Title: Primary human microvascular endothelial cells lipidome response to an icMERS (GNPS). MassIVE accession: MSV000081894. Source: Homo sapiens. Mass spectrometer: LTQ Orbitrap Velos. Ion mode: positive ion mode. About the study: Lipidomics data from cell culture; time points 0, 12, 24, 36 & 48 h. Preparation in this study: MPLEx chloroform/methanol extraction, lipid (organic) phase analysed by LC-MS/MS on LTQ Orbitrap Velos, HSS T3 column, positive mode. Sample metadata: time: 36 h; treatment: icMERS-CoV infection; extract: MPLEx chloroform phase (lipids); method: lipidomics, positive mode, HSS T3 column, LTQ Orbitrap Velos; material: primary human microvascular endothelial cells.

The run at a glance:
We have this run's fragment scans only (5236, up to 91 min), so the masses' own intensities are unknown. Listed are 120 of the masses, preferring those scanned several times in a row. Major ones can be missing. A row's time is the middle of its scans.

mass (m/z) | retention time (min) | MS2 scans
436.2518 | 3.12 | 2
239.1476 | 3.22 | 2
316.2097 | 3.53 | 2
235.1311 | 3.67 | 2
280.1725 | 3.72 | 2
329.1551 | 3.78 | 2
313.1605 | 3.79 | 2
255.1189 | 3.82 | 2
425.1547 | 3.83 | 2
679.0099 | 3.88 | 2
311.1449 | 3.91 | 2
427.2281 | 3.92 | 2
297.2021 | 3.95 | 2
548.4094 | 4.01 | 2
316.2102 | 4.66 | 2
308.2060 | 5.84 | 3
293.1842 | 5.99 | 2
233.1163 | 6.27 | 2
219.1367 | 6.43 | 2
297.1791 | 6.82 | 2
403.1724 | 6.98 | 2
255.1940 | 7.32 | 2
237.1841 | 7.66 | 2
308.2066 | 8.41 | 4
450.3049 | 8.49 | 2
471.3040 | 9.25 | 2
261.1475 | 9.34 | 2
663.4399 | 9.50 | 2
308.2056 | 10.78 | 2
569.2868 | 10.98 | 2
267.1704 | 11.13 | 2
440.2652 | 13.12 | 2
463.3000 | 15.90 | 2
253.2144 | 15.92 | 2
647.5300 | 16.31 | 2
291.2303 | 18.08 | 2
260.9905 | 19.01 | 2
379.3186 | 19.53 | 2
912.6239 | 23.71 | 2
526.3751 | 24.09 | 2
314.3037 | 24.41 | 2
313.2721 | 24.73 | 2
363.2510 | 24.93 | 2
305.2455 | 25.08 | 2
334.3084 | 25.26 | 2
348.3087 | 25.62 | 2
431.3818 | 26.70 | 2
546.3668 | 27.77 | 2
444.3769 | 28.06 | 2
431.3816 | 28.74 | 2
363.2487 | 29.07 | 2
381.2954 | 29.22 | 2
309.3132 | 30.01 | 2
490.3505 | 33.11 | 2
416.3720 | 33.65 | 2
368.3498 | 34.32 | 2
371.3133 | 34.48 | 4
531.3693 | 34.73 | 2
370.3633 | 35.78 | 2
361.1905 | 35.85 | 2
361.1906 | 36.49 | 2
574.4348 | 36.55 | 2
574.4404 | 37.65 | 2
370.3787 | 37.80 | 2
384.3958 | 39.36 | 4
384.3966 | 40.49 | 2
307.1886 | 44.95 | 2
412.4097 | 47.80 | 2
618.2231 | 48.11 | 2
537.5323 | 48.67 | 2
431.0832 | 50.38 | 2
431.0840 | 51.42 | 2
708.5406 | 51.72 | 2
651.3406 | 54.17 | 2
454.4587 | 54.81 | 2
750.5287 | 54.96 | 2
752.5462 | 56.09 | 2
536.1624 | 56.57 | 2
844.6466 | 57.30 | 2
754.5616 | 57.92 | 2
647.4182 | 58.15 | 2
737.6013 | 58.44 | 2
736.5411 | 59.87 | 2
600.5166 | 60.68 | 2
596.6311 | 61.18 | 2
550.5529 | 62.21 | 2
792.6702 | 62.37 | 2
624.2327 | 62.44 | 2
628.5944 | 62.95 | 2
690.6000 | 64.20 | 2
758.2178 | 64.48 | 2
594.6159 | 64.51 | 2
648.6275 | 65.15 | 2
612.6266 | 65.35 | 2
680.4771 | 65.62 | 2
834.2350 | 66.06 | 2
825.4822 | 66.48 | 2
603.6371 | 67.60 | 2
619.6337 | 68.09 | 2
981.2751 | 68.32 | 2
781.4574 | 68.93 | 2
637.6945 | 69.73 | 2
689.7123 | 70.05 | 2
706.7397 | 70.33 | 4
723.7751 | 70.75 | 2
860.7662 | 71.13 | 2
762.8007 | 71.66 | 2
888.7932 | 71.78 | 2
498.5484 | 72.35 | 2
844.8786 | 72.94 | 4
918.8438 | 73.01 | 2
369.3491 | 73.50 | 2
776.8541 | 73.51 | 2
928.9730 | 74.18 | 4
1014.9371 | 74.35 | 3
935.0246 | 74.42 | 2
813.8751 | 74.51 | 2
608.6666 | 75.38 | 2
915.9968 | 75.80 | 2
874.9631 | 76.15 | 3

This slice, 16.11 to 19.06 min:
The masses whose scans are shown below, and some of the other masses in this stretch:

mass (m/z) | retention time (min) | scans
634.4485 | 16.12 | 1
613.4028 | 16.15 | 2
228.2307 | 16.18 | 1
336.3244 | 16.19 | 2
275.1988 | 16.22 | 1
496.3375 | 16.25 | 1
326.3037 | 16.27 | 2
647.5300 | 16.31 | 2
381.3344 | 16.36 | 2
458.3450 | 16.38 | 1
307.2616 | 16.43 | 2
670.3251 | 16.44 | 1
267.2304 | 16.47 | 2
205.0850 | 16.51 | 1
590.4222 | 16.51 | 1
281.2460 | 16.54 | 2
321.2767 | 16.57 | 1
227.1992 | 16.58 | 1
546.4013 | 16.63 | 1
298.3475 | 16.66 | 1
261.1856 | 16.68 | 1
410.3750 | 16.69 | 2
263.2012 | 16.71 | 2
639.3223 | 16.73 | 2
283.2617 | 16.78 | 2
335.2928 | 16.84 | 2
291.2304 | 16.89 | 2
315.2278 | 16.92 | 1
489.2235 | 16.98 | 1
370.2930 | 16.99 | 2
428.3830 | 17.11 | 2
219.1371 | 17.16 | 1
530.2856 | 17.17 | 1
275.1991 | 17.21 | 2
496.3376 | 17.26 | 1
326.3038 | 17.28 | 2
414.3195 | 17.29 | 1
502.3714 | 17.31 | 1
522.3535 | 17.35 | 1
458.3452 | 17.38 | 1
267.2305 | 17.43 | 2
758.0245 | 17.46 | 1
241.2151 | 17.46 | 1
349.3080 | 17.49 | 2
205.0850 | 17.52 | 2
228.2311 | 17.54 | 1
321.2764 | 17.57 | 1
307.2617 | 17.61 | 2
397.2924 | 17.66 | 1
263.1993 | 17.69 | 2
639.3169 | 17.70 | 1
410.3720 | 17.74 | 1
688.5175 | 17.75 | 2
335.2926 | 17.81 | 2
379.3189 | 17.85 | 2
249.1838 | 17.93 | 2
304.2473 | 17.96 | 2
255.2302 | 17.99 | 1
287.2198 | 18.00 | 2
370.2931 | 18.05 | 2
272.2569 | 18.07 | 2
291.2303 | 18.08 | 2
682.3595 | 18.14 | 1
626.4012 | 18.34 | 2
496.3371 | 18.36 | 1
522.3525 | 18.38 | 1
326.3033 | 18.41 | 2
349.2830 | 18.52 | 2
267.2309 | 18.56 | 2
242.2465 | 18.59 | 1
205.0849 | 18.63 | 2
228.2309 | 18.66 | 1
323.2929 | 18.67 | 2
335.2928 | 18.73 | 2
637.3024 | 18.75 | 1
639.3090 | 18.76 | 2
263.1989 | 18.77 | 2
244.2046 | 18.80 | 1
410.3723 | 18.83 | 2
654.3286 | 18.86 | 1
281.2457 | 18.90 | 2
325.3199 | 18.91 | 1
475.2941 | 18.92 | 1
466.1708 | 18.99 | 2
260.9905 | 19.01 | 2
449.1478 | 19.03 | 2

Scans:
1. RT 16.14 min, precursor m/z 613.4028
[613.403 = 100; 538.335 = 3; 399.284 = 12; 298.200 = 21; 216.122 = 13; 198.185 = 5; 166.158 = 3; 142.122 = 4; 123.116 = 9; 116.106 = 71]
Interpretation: Ion C32H57N2O9+, likely [M+H]+ of C32H56N2O9; structure open.

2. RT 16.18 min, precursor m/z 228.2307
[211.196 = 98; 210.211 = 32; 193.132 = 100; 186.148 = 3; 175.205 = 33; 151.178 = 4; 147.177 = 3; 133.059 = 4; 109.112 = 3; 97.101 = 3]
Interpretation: Best ion formula, uncertain: C14H30NO+. This scan alone may not settle the call. Much of the strong signal is not assigned to this ion.

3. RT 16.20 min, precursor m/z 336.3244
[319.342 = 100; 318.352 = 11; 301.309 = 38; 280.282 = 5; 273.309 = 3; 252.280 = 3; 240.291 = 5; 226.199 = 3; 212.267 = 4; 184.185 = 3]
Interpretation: The ion is C22H42NO+. This scan alone may not settle the call. Much of the strong signal is not assigned to this ion.

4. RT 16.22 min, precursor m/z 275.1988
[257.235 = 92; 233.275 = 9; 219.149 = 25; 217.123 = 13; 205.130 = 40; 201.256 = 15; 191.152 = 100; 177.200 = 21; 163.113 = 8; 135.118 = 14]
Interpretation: The ion is C18H27O2+. This scan alone may not settle the call. Much of the strong signal is not assigned to this ion.

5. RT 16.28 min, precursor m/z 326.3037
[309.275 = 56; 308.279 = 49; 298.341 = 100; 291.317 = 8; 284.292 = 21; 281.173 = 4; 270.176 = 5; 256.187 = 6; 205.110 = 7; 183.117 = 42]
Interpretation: The ion is C20H40NO2+. Much of the strong signal is not assigned to this ion.

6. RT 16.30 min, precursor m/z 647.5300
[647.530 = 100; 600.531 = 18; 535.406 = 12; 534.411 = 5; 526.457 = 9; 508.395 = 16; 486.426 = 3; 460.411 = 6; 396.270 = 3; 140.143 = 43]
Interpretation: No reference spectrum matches. Ranked ion formulas (unconfirmed): C39H71N2O5+ 0.23; C37H72N2NaO5+ 0.18. Low-mass fragments fit 140.143 C9H18N+.

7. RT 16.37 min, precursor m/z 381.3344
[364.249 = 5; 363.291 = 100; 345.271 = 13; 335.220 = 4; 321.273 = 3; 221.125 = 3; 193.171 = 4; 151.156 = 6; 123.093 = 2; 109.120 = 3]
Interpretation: The ion is C24H45O3+. This scan alone may not settle the call. Much of the strong signal is not assigned to this ion.

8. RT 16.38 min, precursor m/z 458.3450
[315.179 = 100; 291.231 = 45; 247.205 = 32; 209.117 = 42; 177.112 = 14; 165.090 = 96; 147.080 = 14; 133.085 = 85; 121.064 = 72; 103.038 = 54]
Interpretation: Tentatively CCCCCCC(C)(C)c1ccc(OCCOCCOCCOCCOCCO)cc1 or a related isomer (C25H44O6, [M+NH4]+). Likely class: Benzene and substituted derivatives.
Structure candidates for C25H44O6 [M+NH4]+, most likely first:
- CCCCCCC(C)(C)c1ccc(OCCOCCOCCOCCOCCO)cc1: 0.39
- CCCCCCCCCc1ccc(OCCOCCOCCOCCOCCO)cc1: 0.16
- something else: 0.45

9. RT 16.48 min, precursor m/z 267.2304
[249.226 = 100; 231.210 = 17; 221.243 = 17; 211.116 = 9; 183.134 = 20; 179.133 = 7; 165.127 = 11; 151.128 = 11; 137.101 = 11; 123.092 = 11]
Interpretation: Peaks explained: 231.210 C17H27+, 165.127 C11H17O+. The ion is C17H31O2+. Much of the strong signal is not assigned to this ion.

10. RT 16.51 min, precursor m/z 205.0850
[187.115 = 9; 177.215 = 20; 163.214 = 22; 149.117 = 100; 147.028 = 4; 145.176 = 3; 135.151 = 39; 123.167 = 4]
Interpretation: Best ion formula, uncertain: C12H13O3+. This scan alone may not settle the call. Much of the strong signal is not assigned to this ion.

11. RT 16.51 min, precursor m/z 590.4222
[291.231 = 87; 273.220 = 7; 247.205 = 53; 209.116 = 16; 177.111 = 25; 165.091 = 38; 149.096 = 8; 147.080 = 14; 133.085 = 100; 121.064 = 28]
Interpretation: Fragment formulas: 291.231 C19H31O2+, 247.205 C17H27O+, 165.091 C10H13O2+. Tentatively CCCCCCCCCc1ccc(OCCOCCOCCOCCOCCOCCOCCOCCO)cc1 or a related isomer (C31H56O9, [M+NH4]+).
Structure candidates for C31H56O9 [M+NH4]+, most likely first:
- CCCCCCCCCc1ccc(OCCOCCOCCOCCOCCOCCOCCOCCO)cc1: 0.24
- CCCCCCC(C)(C)c1ccc(OCCOCCOCCOCCOCCOCCOCCOCCO)cc1: 0.06
- CCC(C)CCC(CC)c1ccc(OCCOCCOCCOCCOCCOCCOCCOCCO)cc1: 0.04
- CCCCC(CCCC)c1ccc(OCCOCCOCCOCCOCCOCCOCCOCCO)cc1: 0.04
- CCCCCC(C)(CC)c1ccc(OCCOCCOCCOCCOCCOCCOCCOCCO)cc1: 0.03
- something else: 0.59

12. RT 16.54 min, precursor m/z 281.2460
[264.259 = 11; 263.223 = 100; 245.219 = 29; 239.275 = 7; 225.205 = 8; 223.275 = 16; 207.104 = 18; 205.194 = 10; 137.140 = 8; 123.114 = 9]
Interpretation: Best ion formula, uncertain: C18H33O2+. Much of the strong signal is not assigned to this ion.

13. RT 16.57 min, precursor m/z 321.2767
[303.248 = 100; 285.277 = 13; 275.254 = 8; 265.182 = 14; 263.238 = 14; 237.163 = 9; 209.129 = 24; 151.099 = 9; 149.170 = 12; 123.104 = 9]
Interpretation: Best ion formula, uncertain: C21H37O2+. This scan alone may not settle the call. Much of the strong signal is not assigned to this ion.

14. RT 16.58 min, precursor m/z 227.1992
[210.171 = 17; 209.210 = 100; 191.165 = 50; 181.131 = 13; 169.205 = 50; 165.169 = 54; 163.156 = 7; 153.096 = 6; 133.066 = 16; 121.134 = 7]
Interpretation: Best ion formula, uncertain: C14H27O2+. This scan alone may not settle the call. Much of the strong signal is not assigned to this ion.

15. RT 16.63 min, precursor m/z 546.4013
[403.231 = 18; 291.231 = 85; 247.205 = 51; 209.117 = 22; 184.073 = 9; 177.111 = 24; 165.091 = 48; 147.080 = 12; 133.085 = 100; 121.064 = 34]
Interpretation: Tentatively CCCCCCCCCc1ccc(OCCOCCOCCOCCOCCOCCOCCO)cc1 or a related isomer (C29H52O8, [M+NH4]+).
Structure candidates for C29H52O8 [M+NH4]+, most likely first:
- CCCCCCCCCc1ccc(OCCOCCOCCOCCOCCOCCOCCO)cc1: 0.21
- CCCCCCC(C)(C)c1ccc(OCCOCCOCCOCCOCCOCCOCCO)cc1: 0.17
- something else: 0.62

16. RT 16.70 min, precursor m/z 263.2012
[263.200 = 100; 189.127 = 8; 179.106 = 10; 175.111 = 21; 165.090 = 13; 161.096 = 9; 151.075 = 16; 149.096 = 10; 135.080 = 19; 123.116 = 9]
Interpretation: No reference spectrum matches. No formula scored well. Low-mass fragments fit 149.096 C10H13O+, 135.080 C9H11O+, 123.116 C9H15+.

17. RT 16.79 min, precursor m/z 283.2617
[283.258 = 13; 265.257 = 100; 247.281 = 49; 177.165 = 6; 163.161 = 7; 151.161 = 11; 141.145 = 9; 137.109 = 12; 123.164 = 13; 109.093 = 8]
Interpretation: Ion C18H35O2+, likely [M+H]+ of C18H34O2; structure open. Much of the strong signal is not assigned to this ion.

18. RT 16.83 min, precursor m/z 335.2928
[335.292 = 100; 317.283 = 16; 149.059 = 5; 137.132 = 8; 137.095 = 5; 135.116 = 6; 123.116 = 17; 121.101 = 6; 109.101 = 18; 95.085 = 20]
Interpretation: Ion C22H39O2+, likely [M+H]+ of C22H38O2; structure open. Likely class: Fatty Acyls.

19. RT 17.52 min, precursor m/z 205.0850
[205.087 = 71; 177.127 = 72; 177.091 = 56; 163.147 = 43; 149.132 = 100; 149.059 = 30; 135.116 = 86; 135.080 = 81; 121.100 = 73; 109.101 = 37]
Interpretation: The ion is C12H13O3+.

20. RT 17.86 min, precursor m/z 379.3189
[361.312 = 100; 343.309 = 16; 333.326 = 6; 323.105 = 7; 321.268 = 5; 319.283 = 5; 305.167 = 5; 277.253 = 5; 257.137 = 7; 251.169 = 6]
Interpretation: The ion is C24H43O3+. This scan alone may not settle the call.

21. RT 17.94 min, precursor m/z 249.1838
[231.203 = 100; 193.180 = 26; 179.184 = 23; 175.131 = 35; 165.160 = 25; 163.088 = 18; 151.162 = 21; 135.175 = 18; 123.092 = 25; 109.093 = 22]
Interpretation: The ion is C16H25O2+. This scan alone may not settle the call. Much of the strong signal is not assigned to this ion.

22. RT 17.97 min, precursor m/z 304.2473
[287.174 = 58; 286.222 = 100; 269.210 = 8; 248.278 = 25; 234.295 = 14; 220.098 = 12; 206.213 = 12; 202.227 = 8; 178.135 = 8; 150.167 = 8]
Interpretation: Best ion formula, uncertain: C16H34NO4+. This scan alone may not settle the call. Much of the strong signal is not assigned to this ion.

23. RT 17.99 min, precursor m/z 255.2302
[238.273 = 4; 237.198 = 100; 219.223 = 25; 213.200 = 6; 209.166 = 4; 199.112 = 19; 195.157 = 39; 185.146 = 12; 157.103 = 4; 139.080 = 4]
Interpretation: Best ion formula, uncertain: C16H31O2+. This scan alone may not settle the call. Much of the strong signal is not assigned to this ion.

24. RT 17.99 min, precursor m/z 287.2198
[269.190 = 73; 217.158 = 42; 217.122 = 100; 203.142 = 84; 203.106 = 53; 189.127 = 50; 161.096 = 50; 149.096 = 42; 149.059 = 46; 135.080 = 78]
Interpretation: Best ion formula, uncertain: C16H31O4+. This scan alone may not settle the call.

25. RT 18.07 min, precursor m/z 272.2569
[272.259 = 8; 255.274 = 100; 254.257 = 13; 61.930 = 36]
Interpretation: The ion is C16H34NO2+. Much of the strong signal is not assigned to this ion.

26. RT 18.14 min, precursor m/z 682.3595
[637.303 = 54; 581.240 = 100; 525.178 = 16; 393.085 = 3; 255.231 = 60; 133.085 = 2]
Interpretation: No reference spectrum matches. Ranked ion formulas (unconfirmed): C31H56NO15+ 0.79. Mass differences fit C2H7N to 637.303.

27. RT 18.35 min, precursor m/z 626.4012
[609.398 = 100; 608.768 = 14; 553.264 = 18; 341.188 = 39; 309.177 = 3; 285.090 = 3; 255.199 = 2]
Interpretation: The ion is C37H56NO7+. Likely class: Benzene and substituted derivatives. This scan alone may not settle the call.

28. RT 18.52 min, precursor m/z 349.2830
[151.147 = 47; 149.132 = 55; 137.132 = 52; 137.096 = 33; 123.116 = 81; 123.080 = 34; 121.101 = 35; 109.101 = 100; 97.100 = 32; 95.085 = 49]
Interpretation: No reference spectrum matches. No formula scored well. Low-mass fragments fit 149.132 C11H17+, 137.132 C10H17+, 123.116 C9H15+, 109.101 C8H13+, 95.085 C7H11+.

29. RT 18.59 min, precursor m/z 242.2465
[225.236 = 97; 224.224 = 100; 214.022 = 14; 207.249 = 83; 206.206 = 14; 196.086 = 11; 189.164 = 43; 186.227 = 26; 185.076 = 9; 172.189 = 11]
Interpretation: Best ion formula, uncertain: C15H32NO+. This scan alone may not settle the call. Much of the strong signal is not assigned to this ion.

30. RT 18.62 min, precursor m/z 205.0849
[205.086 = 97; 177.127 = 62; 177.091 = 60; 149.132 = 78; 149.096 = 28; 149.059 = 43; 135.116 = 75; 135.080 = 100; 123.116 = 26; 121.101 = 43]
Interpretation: The ion is C12H13O3+.

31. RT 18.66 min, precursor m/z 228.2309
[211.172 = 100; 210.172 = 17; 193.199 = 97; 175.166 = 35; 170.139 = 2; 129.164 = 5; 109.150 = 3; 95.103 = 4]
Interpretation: Best ion formula, uncertain: C14H30NO+. This scan alone may not settle the call. Much of the strong signal is not assigned to this ion.

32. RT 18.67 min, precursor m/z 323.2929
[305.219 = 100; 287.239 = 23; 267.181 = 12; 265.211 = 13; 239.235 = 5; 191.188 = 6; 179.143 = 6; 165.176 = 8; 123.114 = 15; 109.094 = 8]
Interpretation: The ion is C21H39O2+. This scan alone may not settle the call. Much of the strong signal is not assigned to this ion.

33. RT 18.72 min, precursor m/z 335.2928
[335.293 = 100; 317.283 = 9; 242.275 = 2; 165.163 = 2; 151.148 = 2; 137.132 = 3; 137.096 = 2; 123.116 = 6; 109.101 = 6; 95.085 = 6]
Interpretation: Fragments: 317.283 C22H37O+, 123.116 C9H15+. Ion C22H39O2+, likely [M+H]+ of C22H38O2; structure open. Likely class: Fatty Acyls.

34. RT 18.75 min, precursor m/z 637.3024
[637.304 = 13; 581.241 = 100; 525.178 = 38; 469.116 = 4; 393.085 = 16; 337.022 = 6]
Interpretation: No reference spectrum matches. Ranked ion formulas (unconfirmed): C29H49O15+ 0.81. Top candidate: [M+H]+ of C29H48O15. Assuming C29H49O15+: peaks explained: 581.241 C25H41O15+, 525.178 C21H33O15+, 393.085 C11H21O15+. Mass differences fit C4H8 to 581.241.

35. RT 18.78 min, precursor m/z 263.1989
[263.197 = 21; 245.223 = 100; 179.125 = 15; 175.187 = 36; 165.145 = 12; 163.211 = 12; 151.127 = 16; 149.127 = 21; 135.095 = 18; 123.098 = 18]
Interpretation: The ion is C17H27O2+. This scan alone may not settle the call. Much of the strong signal is not assigned to this ion.

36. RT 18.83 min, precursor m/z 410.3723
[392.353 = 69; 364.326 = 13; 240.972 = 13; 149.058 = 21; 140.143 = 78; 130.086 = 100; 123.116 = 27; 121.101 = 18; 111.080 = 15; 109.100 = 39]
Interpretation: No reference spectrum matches. No formula scored well. Low-mass fragments fit 140.143 C9H18N+, 123.116 C9H15+, 121.101 C9H13+, 111.080 C7H11O+, 109.100 C8H13+.

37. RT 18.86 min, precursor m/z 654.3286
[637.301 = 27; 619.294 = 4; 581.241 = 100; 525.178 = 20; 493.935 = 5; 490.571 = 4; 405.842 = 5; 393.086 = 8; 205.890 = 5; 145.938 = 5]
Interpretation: Best ion formula, uncertain: C33H54NO8P2+.
Structure candidates for C33H50O8P2 [M+NH4]+, most likely first:
- CC(C)(C)c1ccc(OP2(=O)OCC3(CO2)COP(=O)(Oc2ccc(C(C)(C)C)cc2C(C)(C)C)OC3)c(C(C)(C)C)c1: 0.33
- something else: 0.67

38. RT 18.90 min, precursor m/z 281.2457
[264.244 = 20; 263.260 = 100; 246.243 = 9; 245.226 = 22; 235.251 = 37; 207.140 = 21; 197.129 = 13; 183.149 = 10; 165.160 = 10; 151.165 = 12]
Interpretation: Best ion formula, uncertain: C18H33O2+. Much of the strong signal is not assigned to this ion.

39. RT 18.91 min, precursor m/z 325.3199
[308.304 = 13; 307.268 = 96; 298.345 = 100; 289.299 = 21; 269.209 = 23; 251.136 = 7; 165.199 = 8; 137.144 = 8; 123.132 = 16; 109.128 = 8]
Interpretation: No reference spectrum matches. No formula scored well. Mass differences fit 2 H2O to 289.299.

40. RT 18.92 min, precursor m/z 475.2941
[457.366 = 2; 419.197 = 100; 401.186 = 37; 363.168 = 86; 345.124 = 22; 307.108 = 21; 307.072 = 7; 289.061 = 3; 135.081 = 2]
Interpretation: Best ion formula, uncertain: C28H44O4P+. Much of the strong signal is not assigned to this ion.

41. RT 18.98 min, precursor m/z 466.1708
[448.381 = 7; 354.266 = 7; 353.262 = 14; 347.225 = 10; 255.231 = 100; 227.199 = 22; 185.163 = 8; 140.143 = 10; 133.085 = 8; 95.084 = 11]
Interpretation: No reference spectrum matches. No formula scored well. Low-mass fragments fit 140.143 C9H18N+, 95.084 C7H11+.

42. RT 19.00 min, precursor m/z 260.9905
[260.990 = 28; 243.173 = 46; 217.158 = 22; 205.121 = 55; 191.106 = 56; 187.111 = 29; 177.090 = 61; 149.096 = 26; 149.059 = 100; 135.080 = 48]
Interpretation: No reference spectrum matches. No formula scored well.

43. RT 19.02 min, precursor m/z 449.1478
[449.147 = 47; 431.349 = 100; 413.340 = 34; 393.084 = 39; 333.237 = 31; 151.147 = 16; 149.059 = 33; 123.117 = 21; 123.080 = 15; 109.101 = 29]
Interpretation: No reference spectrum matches. No formula scored well. Low-mass fragments fit 151.147 C11H19+, 123.117 C9H15+, 109.101 C8H13+.

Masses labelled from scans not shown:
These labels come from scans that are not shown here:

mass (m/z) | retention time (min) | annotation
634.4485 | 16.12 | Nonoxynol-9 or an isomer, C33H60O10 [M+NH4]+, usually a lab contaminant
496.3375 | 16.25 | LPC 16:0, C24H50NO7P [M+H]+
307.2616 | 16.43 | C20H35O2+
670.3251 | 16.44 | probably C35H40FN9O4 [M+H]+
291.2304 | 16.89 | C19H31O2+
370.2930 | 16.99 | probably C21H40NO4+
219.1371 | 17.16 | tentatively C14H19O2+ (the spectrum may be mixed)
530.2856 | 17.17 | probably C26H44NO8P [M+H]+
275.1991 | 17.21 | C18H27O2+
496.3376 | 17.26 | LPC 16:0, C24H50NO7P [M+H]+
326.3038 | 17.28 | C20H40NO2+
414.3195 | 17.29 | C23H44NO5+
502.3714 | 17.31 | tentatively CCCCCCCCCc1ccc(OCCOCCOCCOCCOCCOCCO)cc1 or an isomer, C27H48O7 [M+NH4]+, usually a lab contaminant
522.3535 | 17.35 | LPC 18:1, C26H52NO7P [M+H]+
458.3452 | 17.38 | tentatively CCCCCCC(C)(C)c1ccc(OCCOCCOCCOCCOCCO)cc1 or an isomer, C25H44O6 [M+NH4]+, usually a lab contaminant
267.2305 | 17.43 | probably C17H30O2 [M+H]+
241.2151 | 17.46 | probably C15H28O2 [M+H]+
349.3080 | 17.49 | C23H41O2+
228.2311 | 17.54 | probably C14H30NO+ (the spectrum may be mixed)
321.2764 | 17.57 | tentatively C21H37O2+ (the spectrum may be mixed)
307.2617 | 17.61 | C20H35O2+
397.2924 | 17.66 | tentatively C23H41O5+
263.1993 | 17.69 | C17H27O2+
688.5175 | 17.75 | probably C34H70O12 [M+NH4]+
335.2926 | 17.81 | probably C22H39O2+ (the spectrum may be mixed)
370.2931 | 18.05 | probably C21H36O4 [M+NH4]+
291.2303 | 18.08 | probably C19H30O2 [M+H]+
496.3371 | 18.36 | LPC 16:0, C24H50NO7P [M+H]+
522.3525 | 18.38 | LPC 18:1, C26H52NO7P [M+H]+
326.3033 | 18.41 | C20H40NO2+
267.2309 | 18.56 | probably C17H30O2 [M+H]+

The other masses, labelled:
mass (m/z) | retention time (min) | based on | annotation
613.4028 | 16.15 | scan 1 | probably C32H56N2O9 [M+H]+
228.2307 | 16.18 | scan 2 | tentatively C14H30NO+ (the spectrum may be mixed)
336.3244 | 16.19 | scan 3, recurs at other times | probably C22H42NO+ (the spectrum may be mixed) (perhaps background, or a peak's tail)
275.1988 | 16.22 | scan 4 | probably C18H27O2+ (the spectrum may be mixed)
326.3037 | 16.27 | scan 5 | probably C20H40NO2+ (the spectrum may be mixed)
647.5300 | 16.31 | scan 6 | no label
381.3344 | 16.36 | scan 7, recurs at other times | probably C24H45O3+ (the spectrum may be mixed) (perhaps background, or a peak's tail)
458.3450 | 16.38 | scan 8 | tentatively CCCCCCC(C)(C)c1ccc(OCCOCCOCCOCCOCCO)cc1 or an isomer, C25H44O6 [M+NH4]+, usually a lab contaminant
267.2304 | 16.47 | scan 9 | probably C17H31O2+ (the spectrum may be mixed)
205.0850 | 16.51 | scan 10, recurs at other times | tentatively C12H13O3+ (the spectrum may be mixed) (perhaps background, or a peak's tail)
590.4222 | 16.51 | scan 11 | tentatively CCCCCCCCCc1ccc(OCCOCCOCCOCCOCCOCCOCCOCCO)cc1 or an isomer, C31H56O9 [M+NH4]+, usually a lab contaminant
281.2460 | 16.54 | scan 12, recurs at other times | tentatively C18H33O2+ (the spectrum may be mixed) (perhaps background, or a peak's tail)
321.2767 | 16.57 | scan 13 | tentatively C21H37O2+ (the spectrum may be mixed)
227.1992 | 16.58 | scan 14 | tentatively C14H27O2+ (the spectrum may be mixed)
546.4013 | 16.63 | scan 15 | tentatively CCCCCCCCCc1ccc(OCCOCCOCCOCCOCCOCCOCCO)cc1 or an isomer, C29H52O8 [M+NH4]+, usually a lab contaminant
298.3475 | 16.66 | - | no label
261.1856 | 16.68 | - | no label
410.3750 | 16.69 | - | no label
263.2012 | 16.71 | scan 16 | no label
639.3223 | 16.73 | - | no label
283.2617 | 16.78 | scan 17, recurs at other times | probably C18H34O2 [M+H]+ (the spectrum may be mixed) (perhaps background, or a peak's tail)
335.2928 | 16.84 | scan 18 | probably C22H38O2 [M+H]+
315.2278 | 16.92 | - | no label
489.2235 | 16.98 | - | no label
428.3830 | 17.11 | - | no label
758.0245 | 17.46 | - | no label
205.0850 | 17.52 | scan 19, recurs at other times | probably C12H13O3+ (perhaps background, or a peak's tail)
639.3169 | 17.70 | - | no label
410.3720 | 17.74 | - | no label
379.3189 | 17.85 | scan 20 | probably C24H43O3+
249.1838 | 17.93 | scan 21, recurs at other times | probably C16H25O2+ (the spectrum may be mixed) (perhaps background, or a peak's tail)
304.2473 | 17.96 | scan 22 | tentatively C16H34NO4+ (the spectrum may be mixed)
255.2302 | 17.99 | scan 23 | tentatively C16H31O2+ (the spectrum may be mixed)
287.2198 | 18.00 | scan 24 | tentatively C16H31O4+
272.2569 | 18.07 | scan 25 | probably C16H34NO2+ (the spectrum may be mixed)
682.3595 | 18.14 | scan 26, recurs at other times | no label (perhaps background, or a peak's tail)
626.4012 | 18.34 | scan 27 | probably C37H56NO7+
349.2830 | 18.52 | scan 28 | no label
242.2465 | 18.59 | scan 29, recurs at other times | tentatively C15H32NO+ (the spectrum may be mixed) (perhaps background, or a peak's tail)
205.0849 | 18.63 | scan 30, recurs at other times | probably C12H13O3+ (perhaps background, or a peak's tail)
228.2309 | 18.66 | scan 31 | tentatively C14H30NO+ (the spectrum may be mixed)
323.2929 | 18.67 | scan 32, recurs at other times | probably C21H39O2+ (the spectrum may be mixed) (perhaps background, or a peak's tail)
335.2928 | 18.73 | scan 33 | probably C22H38O2 [M+H]+
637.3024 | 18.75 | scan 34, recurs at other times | no label (perhaps background, or a peak's tail)
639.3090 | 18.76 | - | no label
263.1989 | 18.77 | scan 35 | probably C17H27O2+ (the spectrum may be mixed)
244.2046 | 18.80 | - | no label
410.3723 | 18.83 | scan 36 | no label
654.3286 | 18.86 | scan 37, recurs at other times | tentatively C33H54NO8P2+ (perhaps background, or a peak's tail)
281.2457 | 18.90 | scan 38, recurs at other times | tentatively C18H33O2+ (the spectrum may be mixed) (perhaps background, or a peak's tail)
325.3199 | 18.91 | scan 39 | no label
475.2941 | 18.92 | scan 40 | tentatively C28H44O4P+ (the spectrum may be mixed)
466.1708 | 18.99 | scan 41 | no label
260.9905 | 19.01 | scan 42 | no label
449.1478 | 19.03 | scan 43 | no label